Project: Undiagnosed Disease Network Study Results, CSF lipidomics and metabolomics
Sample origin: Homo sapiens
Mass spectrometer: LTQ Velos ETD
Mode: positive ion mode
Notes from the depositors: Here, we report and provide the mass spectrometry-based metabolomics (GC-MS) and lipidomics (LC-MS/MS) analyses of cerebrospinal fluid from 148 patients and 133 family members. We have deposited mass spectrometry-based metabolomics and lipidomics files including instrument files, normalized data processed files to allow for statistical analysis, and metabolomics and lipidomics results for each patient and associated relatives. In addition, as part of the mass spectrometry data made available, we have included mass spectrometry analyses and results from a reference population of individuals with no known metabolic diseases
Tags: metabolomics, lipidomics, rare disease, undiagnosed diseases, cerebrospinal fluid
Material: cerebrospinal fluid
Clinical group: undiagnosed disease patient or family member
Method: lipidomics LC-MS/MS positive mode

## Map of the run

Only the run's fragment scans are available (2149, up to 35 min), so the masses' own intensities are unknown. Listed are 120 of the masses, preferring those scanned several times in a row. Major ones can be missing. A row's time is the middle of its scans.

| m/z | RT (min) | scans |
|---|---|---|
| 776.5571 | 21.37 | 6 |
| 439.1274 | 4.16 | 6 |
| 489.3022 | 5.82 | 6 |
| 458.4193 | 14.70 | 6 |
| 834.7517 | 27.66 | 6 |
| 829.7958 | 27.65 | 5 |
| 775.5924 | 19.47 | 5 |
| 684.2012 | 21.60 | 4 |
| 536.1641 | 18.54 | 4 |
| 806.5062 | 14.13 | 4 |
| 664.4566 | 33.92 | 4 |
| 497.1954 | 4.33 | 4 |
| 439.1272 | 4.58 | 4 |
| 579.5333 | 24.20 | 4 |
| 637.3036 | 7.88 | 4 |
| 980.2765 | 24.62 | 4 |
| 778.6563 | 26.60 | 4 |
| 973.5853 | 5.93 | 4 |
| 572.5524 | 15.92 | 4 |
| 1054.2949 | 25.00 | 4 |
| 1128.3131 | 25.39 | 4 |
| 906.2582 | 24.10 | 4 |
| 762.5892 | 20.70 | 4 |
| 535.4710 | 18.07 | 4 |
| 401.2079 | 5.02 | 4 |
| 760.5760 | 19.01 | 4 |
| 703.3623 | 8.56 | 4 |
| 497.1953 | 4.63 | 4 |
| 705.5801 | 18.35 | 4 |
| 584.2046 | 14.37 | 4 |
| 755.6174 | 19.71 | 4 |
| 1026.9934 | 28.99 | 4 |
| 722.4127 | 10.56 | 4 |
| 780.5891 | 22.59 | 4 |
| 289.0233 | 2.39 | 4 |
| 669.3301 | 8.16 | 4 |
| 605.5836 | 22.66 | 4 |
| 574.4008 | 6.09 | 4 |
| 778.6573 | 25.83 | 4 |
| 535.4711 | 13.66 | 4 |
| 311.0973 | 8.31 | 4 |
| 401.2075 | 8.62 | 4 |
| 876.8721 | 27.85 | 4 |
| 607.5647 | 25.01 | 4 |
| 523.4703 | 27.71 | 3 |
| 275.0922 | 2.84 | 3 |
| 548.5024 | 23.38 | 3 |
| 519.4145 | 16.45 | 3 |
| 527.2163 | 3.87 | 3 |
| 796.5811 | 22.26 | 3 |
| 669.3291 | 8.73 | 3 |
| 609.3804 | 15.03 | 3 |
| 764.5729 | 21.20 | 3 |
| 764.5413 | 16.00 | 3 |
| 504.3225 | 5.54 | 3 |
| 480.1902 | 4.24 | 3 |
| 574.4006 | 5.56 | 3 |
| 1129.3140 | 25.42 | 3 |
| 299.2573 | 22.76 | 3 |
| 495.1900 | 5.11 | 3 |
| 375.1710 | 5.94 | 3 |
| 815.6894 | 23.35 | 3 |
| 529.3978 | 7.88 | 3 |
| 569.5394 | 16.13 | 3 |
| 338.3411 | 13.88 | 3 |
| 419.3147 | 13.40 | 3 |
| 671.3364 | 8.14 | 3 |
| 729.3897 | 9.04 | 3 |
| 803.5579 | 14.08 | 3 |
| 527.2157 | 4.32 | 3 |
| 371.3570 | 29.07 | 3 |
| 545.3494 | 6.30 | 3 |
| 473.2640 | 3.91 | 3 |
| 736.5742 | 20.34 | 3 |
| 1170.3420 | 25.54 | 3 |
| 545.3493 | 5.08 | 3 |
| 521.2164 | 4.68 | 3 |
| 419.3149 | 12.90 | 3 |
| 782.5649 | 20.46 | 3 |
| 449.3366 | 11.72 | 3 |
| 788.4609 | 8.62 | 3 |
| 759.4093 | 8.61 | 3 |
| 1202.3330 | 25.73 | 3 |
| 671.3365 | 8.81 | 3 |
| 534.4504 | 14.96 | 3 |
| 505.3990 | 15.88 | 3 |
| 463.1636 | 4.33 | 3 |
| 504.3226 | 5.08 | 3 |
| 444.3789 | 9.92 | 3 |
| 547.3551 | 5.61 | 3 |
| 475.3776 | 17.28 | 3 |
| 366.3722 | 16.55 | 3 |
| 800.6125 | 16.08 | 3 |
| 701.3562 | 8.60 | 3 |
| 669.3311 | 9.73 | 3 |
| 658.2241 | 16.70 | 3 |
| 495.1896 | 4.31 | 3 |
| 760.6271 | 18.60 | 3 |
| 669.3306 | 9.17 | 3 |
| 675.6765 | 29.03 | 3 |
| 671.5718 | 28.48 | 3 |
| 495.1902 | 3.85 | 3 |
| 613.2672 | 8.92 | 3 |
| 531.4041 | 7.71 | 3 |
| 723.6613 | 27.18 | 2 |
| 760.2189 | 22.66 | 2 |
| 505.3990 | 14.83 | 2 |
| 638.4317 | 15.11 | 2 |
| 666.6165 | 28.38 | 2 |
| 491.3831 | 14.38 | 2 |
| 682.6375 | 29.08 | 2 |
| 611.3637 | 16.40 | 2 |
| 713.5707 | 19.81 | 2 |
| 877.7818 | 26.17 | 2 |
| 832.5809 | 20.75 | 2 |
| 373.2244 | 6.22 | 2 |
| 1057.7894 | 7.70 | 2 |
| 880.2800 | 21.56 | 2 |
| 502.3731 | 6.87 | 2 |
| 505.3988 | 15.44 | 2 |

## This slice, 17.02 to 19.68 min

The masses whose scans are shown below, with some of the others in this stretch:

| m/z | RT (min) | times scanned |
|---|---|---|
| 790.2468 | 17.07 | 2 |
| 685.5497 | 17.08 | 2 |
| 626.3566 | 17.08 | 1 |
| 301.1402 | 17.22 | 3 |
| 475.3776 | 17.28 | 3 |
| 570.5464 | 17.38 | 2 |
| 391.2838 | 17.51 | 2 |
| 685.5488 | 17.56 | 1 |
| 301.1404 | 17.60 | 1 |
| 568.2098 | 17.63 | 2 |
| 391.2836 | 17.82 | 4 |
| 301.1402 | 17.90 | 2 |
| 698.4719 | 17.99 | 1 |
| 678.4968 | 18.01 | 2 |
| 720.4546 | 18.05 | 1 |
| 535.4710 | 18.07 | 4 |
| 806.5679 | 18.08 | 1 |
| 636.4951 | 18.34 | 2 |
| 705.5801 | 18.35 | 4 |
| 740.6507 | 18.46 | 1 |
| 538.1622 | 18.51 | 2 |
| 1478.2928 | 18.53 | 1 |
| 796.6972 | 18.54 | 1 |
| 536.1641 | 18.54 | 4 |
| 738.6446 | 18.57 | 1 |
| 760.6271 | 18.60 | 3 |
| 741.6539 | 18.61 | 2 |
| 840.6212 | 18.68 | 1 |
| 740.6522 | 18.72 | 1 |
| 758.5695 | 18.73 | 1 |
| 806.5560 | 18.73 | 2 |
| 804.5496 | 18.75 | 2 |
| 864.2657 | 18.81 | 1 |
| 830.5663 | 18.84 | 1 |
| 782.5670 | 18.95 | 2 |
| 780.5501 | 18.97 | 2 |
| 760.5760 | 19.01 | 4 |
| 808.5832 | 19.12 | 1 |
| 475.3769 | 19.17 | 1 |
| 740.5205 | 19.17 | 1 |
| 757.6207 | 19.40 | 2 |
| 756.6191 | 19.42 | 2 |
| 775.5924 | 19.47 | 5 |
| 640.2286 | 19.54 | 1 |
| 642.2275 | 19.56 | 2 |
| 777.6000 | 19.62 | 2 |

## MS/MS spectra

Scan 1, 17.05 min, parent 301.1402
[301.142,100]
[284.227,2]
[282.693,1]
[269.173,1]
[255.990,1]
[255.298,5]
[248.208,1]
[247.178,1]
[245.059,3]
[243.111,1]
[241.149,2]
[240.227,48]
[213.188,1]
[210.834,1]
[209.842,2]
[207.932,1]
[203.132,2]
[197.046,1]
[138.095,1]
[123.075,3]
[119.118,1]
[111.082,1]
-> The ion is C16H22NaO4+. Another ion of the same compound would help confirm this.

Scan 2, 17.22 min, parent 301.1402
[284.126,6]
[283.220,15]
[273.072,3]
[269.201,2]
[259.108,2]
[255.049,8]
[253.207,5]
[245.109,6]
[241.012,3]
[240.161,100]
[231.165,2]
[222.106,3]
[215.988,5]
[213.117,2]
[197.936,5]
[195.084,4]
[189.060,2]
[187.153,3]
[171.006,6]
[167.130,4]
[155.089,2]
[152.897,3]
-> The ion is C16H22NaO4+. Another ion of the same compound would help confirm this.

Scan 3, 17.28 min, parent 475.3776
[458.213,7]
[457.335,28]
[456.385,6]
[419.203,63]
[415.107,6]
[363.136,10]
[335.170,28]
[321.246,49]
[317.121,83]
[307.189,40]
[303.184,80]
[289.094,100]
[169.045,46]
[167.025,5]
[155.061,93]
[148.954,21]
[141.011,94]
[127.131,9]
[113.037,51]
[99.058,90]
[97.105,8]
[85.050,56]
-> Tentative composition C30H51O4+. This scan alone may not settle the call. Some main peaks are unassigned, so the spectrum may be mixed.

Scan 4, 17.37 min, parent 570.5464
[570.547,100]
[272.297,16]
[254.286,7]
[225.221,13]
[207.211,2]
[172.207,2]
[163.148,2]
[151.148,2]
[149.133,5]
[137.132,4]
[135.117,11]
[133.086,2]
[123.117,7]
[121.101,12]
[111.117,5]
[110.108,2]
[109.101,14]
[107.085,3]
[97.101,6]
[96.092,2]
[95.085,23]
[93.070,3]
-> Small ions: 163.148 C12H19+, 151.148 C11H19+, 149.133 C11H17+, 137.132 C10H17+, 135.117 C10H15+, 133.086 C6H13O3+, 123.117 C9H15+, 121.101 C9H13+, 111.117 C8H15+, 109.101 C8H13+, 107.085 C8H11+, 97.101 C7H13+, 95.085 C7H11+, 93.070 C7H9+. No confident formula. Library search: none.

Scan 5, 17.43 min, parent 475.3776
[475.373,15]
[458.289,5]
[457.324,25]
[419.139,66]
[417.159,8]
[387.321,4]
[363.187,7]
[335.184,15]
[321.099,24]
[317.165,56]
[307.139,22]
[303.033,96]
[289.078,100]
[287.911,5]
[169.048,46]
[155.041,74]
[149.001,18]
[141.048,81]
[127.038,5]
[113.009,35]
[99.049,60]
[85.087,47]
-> The ion is C30H51O4+. This scan alone may not settle the call. Some main peaks are unassigned, so the spectrum may be mixed.

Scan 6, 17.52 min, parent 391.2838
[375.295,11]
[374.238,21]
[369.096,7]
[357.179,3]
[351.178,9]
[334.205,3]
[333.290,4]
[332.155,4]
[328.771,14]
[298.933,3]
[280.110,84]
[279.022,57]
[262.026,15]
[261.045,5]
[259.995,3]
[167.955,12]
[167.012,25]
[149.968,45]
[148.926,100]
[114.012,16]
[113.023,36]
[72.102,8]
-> Tentative composition C24H39O4+. Some main peaks are unassigned, so the spectrum may be mixed.

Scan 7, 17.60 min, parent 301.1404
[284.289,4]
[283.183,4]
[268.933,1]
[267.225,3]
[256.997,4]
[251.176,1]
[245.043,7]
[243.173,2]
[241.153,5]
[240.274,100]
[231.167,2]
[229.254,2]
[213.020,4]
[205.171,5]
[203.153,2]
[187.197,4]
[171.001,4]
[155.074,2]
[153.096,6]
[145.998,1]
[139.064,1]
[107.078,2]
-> The ion is C16H22NaO4+. Another ion of the same compound would help confirm this.

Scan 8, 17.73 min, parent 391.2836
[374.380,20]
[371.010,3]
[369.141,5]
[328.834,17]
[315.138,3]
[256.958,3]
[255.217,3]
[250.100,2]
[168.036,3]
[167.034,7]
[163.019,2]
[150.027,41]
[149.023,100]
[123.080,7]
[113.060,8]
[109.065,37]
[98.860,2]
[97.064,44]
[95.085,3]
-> Ion C24H39O4+, likely [M+H]+ of C24H38O4; structure open. Confidence 0.81. Likely class: Benzene and substituted derivatives.
Assigned peaks:
m/z 97.064 C6H9O+
m/z 109.065 C7H9O+
m/z 113.060 C6H9O2+
m/z 123.080 C8H11O+
m/z 149.023 C8H5O3+
m/z 167.034 C8H7O4+

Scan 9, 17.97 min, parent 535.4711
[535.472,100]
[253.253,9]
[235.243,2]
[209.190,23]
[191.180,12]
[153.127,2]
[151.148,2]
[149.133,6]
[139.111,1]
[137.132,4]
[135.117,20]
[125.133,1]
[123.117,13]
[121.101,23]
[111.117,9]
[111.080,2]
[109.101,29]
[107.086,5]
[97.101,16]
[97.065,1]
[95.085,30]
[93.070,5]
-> The ion is C34H63O4+. Confidence 0.95. Likely class: Glycerolipids.
Assigned peaks:
m/z 93.070 C7H9+
m/z 95.085 C7H11+
m/z 97.065 C6H9O+
m/z 97.101 C7H13+
m/z 107.086 C8H11+
m/z 109.101 C8H13+
m/z 111.080 C7H11O+
m/z 111.117 C8H15+
m/z 121.101 C9H13+
m/z 123.117 C9H15+
m/z 125.133 C9H17+
m/z 135.117 C10H15+
m/z 137.132 C10H17+
m/z 139.111 C9H15O+
m/z 149.133 C11H17+
m/z 151.148 C11H19+
m/z 153.127 C10H17O+
m/z 191.180 C14H23+
m/z 209.190 C14H25O+
m/z 235.243 C17H31+
m/z 253.253 C17H33O+
m/z 535.472 C34H63O4+ precursor

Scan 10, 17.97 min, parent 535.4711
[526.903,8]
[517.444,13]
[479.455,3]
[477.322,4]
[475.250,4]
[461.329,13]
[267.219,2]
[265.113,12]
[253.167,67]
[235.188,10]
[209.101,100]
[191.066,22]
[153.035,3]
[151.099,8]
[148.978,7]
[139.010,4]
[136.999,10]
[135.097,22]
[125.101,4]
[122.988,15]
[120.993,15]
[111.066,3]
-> The ion is C34H63O4+. This scan alone may not settle the call. Some main peaks are unassigned, so the spectrum may be mixed.

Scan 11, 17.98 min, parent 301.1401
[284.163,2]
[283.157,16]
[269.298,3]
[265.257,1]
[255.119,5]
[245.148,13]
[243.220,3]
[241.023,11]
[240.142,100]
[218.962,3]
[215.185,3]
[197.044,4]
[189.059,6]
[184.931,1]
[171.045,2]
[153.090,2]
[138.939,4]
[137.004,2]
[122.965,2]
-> Tentative composition C16H22NaO4+. This scan alone may not settle the call.

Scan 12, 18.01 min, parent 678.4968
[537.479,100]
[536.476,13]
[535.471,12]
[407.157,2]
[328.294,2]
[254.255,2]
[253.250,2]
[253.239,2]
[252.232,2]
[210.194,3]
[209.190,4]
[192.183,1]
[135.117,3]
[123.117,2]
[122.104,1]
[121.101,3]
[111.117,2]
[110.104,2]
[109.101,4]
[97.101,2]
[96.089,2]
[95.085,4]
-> Tentative composition C36H71NO8P+. What was isolated is the M+2 isotope of that ion. Confidence 0.73.

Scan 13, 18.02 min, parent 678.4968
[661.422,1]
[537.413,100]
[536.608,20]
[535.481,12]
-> Tentative composition C36H71NO8P+. What was isolated is the M+2 isotope of that ion.

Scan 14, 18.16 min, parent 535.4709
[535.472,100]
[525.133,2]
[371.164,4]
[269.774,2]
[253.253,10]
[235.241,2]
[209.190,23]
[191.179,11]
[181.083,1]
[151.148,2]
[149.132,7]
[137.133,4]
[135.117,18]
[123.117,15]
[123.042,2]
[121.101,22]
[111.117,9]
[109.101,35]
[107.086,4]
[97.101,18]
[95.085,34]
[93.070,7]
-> The ion is C34H63O4+. Confidence 0.95. Likely class: Glycerolipids.
Assigned peaks:
m/z 93.070 C7H9+
m/z 95.085 C7H11+
m/z 97.101 C7H13+
m/z 107.086 C8H11+
m/z 109.101 C8H13+
m/z 111.117 C8H15+
m/z 121.101 C9H13+
m/z 123.117 C9H15+
m/z 135.117 C10H15+
m/z 137.133 C10H17+
m/z 149.132 C11H17+
m/z 151.148 C11H19+
m/z 191.179 C14H23+
m/z 209.190 C14H25O+
m/z 235.241 C17H31+
m/z 253.253 C17H33O+
m/z 535.472 C34H63O4+ precursor

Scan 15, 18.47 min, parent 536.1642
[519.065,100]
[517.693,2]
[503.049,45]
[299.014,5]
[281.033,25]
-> Likely siloxane background ion. This scan alone may not settle the call. Confidence 0.93.

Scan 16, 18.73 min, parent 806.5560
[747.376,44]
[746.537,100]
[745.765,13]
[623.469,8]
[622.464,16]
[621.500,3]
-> The ion is C44H80NNaO8P+. What was isolated is the M+2 isotope of that ion.

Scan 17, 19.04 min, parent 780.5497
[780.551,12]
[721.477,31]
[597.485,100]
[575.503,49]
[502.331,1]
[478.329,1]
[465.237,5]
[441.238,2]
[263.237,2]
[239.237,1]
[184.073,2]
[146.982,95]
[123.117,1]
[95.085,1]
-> Ion C42H80NNaO8P+, likely [M+Na]+ of C42H80NO8P; structure open. Confidence 0.83. Likely class: Glycerophospholipids.
Assigned peaks:
m/z 146.982 C2H5NaO4P+
m/z 465.237 C23H39NaO6P+
m/z 721.477 C39H71NaO8P+
m/z 780.551 C42H80NNaO8P+ precursor

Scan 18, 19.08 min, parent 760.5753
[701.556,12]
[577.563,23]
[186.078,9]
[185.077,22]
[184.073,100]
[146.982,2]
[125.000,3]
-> Tentative composition C42H81NO8P+. What was isolated is the M+2 isotope of that ion. Confidence 0.63.

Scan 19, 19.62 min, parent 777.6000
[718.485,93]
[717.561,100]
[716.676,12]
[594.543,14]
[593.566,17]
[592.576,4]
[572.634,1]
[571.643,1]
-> Tentative composition C42H84N2O8P+. What was isolated is the M+2 isotope of that ion.

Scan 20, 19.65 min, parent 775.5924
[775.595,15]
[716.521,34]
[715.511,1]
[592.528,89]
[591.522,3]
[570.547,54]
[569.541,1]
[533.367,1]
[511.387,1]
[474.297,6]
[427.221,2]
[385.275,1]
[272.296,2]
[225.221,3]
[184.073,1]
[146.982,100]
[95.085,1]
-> Tentative composition C42H84N2O8P+. This scan alone may not settle the call. Confidence 0.73.
Assigned peaks:
m/z 474.297 C24H45NO6P+
m/z 570.547 C35H72NO4+
m/z 592.528 C37H70NO4+
m/z 716.521 C39H75NO8P+
m/z 775.595 C42H84N2O8P+ precursor

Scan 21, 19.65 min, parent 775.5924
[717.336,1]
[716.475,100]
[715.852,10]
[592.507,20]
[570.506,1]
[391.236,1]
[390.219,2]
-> Tentative composition C42H84N2O8P+. Some main peaks are unassigned, so the spectrum may be mixed.

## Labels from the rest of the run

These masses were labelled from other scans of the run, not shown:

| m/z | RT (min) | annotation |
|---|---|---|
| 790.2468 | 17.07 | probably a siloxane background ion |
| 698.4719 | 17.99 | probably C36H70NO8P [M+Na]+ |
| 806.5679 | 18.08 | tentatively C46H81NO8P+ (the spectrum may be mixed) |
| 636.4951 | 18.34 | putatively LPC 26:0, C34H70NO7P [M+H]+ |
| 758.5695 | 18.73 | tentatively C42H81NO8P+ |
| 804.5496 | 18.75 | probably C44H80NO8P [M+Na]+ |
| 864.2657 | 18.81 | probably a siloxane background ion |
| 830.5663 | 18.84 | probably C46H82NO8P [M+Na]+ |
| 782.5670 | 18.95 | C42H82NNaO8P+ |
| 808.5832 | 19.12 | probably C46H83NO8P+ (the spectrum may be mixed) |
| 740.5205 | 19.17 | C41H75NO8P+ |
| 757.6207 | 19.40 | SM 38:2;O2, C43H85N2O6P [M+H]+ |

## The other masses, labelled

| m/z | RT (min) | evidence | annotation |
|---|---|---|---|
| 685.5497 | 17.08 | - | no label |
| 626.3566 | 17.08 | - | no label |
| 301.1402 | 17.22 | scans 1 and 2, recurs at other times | probably C16H22NaO4+ (perhaps background, or a peak's tail) |
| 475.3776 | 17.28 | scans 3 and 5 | tentatively C30H51O4+ (the spectrum may be mixed) |
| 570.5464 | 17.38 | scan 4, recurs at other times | no label (perhaps background, or a peak's tail) |
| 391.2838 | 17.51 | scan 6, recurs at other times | tentatively C24H39O4+ (the spectrum may be mixed) (perhaps background, or a peak's tail) |
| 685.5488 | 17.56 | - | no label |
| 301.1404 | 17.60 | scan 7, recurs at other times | probably C16H22NaO4+ (perhaps background, or a peak's tail) |
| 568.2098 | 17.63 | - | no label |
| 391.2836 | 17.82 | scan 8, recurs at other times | probably C24H38O4 [M+H]+ (perhaps background, or a peak's tail) |
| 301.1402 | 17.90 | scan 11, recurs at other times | tentatively C16H22NaO4+ (perhaps background, or a peak's tail) |
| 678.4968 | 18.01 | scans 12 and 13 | perhaps an isotope peak of C36H71NO8P+ |
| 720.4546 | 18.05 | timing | probably [M+2Na-H]+ of the molecule that gives 698.4719 (C36H70NO8P) |
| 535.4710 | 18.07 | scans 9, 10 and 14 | C34H63O4+ |
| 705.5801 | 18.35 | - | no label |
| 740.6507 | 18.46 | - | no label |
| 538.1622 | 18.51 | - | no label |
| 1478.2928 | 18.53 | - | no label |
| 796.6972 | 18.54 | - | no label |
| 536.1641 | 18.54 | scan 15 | probably a siloxane background ion |
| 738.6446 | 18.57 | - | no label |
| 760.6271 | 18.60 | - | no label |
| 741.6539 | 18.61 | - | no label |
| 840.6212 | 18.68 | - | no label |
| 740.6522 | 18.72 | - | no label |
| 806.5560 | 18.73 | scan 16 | perhaps an isotope peak of C44H80NNaO8P+ |
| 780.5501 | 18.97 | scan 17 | probably C42H80NO8P [M+Na]+ |
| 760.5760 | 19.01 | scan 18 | perhaps an isotope peak of C42H81NO8P+ |
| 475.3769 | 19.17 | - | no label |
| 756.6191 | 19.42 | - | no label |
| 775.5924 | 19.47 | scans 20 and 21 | tentatively C42H84N2O8P+ |
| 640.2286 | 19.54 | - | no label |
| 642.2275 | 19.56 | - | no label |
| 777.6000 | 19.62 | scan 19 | perhaps an isotope peak of C42H84N2O8P+ |

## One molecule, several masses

- At 17.99 min, 2 masses probably come from one molecule, C36H70NO8P: 698.4719 [M+Na]+ and 720.4546 [M+2Na-H]+.